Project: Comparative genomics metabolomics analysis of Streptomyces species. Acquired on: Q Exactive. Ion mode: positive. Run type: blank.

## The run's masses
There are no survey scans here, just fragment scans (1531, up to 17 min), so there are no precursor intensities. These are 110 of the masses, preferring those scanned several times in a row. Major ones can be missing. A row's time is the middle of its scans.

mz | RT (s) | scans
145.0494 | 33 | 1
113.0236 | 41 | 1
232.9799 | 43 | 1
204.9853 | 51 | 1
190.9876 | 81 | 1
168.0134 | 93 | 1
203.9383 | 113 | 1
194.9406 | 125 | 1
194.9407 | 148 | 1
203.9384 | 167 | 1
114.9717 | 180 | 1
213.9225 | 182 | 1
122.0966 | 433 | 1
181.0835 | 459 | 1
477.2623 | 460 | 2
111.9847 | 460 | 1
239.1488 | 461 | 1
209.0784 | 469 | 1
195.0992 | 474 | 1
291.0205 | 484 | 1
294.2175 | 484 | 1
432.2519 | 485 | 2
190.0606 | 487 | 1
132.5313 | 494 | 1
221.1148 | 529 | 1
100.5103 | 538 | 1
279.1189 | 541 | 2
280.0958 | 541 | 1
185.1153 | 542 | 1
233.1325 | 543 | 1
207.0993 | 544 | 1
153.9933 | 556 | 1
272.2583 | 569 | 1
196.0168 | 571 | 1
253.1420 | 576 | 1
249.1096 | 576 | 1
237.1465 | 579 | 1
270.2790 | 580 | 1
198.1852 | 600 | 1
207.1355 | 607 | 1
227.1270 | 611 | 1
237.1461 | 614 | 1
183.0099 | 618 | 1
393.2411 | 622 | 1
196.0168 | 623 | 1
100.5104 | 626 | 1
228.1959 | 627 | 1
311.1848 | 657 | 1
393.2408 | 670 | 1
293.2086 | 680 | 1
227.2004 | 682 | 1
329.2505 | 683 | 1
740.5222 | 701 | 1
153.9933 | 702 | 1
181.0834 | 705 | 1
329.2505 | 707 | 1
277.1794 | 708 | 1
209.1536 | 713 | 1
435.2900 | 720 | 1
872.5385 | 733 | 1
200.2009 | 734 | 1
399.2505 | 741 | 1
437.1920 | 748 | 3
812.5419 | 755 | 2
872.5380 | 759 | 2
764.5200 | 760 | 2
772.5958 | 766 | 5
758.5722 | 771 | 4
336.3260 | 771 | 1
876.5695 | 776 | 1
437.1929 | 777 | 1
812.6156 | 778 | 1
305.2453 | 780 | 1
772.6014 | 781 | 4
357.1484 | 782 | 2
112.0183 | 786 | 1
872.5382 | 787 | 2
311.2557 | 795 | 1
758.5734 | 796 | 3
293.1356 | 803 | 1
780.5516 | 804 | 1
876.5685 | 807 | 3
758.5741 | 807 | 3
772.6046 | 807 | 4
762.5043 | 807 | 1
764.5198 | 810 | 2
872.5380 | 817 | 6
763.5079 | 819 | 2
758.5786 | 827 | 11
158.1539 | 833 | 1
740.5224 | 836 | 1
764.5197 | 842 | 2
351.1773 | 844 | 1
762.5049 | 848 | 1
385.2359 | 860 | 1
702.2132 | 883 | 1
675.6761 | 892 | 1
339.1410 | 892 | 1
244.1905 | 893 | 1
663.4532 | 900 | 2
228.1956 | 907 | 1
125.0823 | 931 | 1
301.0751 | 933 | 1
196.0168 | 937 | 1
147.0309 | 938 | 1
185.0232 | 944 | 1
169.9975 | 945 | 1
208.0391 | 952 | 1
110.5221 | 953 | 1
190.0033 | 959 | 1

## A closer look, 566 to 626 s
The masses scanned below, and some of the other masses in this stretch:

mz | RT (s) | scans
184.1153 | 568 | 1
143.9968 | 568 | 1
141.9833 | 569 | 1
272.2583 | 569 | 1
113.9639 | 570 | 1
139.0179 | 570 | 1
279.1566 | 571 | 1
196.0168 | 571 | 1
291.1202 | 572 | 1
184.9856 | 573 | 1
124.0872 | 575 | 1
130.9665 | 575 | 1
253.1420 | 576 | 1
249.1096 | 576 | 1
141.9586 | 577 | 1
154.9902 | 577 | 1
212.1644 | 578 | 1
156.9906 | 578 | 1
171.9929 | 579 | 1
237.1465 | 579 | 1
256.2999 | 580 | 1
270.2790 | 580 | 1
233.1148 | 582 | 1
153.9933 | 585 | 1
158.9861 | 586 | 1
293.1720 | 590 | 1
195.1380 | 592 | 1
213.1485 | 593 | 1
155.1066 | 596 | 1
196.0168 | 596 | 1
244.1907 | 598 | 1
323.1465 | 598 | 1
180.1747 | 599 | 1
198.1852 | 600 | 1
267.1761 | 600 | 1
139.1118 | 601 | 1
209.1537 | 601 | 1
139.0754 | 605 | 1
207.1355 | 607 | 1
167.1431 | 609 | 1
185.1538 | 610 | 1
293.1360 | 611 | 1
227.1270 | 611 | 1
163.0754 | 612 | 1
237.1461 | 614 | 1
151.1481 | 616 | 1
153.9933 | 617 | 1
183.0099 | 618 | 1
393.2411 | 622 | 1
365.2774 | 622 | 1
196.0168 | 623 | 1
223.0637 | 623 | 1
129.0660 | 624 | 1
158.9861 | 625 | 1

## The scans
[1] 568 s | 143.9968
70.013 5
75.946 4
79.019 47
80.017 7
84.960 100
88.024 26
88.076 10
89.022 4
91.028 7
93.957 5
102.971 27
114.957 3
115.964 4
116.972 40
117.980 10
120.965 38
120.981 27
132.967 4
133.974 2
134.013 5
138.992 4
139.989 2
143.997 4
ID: Reads as inorganic or metal-containing ion. This scan alone may not settle the call. Confidence 0.78.

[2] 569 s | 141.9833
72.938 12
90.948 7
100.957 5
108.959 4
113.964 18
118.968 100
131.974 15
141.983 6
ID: Reads as inorganic or metal-containing ion. Confidence 0.80.

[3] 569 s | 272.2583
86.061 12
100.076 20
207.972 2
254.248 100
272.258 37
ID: Likely formula C16H33NO2 ([M+H]+, ion C16H34NO2+).

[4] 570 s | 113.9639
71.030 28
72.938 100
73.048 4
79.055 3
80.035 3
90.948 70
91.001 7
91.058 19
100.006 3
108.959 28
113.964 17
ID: Reads as iron adduct ion (FeC2H4NO+). Confidence 0.97.

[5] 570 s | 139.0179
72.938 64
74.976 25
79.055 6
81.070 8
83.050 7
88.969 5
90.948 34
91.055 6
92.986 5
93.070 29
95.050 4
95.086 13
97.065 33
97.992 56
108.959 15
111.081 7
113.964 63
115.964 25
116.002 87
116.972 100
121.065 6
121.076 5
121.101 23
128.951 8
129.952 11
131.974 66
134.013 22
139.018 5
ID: Reads as inorganic or metal-containing ion. Confidence 0.80.

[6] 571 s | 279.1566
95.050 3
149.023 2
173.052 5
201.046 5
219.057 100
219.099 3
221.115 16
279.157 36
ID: Ion formula probably C14H24NaO4+. This scan alone may not settle the call.

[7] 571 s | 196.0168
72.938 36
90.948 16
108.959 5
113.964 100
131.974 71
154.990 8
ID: Reads as inorganic or metal-containing ion. Confidence 0.80.

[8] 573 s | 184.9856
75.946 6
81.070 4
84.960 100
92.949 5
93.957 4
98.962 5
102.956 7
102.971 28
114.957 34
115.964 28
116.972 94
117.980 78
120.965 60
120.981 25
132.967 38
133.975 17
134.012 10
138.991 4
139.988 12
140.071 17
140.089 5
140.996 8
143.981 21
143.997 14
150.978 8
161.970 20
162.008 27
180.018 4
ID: Reads as inorganic or metal-containing ion. Confidence 0.80.

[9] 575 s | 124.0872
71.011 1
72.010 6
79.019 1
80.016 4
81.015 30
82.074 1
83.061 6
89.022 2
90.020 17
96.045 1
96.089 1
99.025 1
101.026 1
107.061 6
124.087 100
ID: Ion formula probably C6H10N3+.

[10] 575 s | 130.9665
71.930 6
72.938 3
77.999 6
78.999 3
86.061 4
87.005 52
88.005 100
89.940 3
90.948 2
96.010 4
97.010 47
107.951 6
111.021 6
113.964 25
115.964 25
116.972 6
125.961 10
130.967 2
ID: Reads as iron adduct ion (FeC2H5NO2+). This scan alone may not settle the call. Confidence 0.95.

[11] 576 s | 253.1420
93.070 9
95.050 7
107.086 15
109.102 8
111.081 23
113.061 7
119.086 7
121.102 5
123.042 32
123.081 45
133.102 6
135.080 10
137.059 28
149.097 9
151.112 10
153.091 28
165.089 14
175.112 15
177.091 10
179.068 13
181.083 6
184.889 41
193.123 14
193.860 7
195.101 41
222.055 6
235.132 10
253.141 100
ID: Mass differences fit H2O to 235.132, C2H4O2 to 193.123.

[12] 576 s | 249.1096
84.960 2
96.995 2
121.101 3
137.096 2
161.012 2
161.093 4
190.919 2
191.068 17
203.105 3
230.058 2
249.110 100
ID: Likely formula C12H18O4 ([M+Na]+, ion C12H18NaO4+). This scan alone may not settle the call. Confidence 0.90.
Assigned peaks:
m/z 249.110 C12H18NaO4+ (precursor)
m/z 203.105 C11H16NaO2+ (loss of CH2O2)
m/z 191.068 C9H12NaO3+ (loss of C3H6O)
m/z 161.093 C9H14NaO+ (loss of C3H4O3)
m/z 137.096 C9H13O+ (loss of C3H5NaO3)
m/z 121.101 C9H13+ (loss of C3H5NaO4)

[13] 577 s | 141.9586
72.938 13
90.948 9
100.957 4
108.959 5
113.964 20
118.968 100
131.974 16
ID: Reads as chromium adduct ion (CrC2H4NO3+). Confidence 0.67.

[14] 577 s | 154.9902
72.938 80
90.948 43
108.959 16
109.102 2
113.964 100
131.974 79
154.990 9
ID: Reads as inorganic or metal-containing ion. Confidence 0.80.

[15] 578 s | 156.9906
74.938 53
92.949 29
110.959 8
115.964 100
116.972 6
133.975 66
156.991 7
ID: Reads as inorganic or metal-containing ion. Confidence 0.80.

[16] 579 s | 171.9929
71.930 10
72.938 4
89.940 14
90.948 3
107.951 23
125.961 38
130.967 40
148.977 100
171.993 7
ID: Reads as inorganic or metal-containing ion. Confidence 0.80.

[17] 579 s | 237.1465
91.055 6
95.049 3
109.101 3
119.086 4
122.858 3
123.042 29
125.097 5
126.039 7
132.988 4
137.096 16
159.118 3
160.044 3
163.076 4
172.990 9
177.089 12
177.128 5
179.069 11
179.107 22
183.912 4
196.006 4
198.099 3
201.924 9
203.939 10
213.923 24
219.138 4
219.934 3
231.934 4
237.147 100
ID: Unassigned.

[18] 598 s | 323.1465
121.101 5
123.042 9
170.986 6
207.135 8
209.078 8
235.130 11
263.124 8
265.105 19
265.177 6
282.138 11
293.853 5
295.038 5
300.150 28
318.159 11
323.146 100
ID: Ion formula probably C15H24NaO6+. This scan alone may not settle the call.

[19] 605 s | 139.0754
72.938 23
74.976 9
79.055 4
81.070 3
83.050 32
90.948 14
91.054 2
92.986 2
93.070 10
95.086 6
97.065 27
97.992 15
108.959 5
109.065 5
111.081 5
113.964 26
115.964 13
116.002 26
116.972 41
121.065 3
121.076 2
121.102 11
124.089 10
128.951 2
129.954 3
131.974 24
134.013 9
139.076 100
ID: Composition C8H11O2+; not identified further.

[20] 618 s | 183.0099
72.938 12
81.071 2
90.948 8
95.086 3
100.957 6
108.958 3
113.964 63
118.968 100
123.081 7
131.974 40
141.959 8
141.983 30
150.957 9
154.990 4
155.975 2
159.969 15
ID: Reads as inorganic or metal-containing ion. Confidence 0.80.

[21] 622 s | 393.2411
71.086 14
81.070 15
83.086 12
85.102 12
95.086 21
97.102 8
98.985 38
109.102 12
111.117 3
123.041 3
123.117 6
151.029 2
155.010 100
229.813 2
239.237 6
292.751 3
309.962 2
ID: Composition C19H38O6P+; not identified further. Confidence 0.99. Likely class: Glycerophospholipids.
Assigned peaks:
m/z 239.237 C16H31O+ (loss of C3H7O5P)
m/z 155.010 C3H8O5P+
m/z 123.117 C9H15+
m/z 109.102 C8H13+
m/z 98.985 H4O4P+
m/z 97.102 C7H13+
m/z 95.086 C7H11+
m/z 85.102 C6H13+
m/z 83.086 C6H11+
m/z 81.070 C6H9+
m/z 71.086 C5H11+

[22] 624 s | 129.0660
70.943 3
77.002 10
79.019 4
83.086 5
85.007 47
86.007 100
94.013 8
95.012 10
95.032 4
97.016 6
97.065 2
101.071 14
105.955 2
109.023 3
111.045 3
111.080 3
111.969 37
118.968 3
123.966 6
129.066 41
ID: Ion formula probably C5H9N2O2+. The call may need more than this one scan. Some main peaks are unassigned, so the spectrum may be mixed.

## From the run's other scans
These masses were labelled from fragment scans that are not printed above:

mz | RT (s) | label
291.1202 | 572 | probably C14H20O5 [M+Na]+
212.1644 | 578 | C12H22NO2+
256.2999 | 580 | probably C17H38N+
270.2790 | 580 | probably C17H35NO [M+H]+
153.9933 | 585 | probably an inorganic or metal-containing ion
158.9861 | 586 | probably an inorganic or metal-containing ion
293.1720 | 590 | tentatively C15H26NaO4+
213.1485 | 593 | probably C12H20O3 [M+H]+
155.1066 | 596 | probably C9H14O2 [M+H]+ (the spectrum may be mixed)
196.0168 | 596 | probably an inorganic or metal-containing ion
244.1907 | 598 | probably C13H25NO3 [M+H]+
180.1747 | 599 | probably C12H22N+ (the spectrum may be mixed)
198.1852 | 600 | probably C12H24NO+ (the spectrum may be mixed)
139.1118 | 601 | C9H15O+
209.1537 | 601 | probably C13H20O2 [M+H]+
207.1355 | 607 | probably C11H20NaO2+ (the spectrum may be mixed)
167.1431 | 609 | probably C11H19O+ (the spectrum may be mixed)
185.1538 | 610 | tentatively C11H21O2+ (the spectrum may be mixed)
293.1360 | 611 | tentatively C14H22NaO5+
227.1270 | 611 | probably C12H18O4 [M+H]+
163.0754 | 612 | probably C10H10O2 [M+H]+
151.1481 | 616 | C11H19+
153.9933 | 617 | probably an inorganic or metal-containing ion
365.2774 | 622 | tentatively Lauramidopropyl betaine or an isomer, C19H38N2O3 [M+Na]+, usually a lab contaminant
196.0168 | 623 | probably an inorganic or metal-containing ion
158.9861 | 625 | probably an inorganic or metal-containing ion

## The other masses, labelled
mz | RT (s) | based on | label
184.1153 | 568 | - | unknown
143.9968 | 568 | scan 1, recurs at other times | probably an inorganic or metal-containing ion (perhaps background, or a peak's tail)
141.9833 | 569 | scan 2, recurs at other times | probably an inorganic or metal-containing ion (perhaps background, or a peak's tail)
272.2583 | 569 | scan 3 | probably C16H33NO2 [M+H]+
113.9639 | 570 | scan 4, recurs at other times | probably an iron adduct ion (perhaps background, or a peak's tail)
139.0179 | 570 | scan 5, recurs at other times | probably an inorganic or metal-containing ion (perhaps background, or a peak's tail)
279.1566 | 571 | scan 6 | tentatively C14H24NaO4+
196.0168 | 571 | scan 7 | probably an inorganic or metal-containing ion
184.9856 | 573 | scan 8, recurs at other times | probably an inorganic or metal-containing ion (perhaps background, or a peak's tail)
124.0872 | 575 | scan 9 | tentatively C6H10N3+
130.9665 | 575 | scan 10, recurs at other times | probably an iron adduct ion (perhaps background, or a peak's tail)
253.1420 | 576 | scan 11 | unknown
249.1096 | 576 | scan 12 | probably C12H18O4 [M+Na]+
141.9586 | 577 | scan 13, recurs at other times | probably a chromium adduct ion (perhaps background, or a peak's tail)
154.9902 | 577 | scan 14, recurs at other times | probably an inorganic or metal-containing ion (perhaps background, or a peak's tail)
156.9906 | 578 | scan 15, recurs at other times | probably an inorganic or metal-containing ion (perhaps background, or a peak's tail)
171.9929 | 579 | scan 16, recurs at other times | probably an inorganic or metal-containing ion (perhaps background, or a peak's tail)
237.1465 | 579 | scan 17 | unknown
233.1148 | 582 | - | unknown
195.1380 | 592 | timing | probably [M+H-H2O]+ of the molecule that gives 213.1485 (C12H20O3)
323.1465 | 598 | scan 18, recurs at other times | tentatively C15H24NaO6+ (perhaps background, or a peak's tail)
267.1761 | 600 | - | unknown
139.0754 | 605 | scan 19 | probably C8H11O2+
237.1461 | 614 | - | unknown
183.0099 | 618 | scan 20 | probably an inorganic or metal-containing ion
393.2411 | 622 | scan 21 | C19H38O6P+
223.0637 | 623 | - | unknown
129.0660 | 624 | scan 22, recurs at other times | tentatively C5H9N2O2+ (the spectrum may be mixed) (perhaps background, or a peak's tail)

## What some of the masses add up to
- At 593 s, 2 masses probably come from one molecule, C12H20O3: 213.1485 [M+H]+ and 195.1380 [M+H-H2O]+.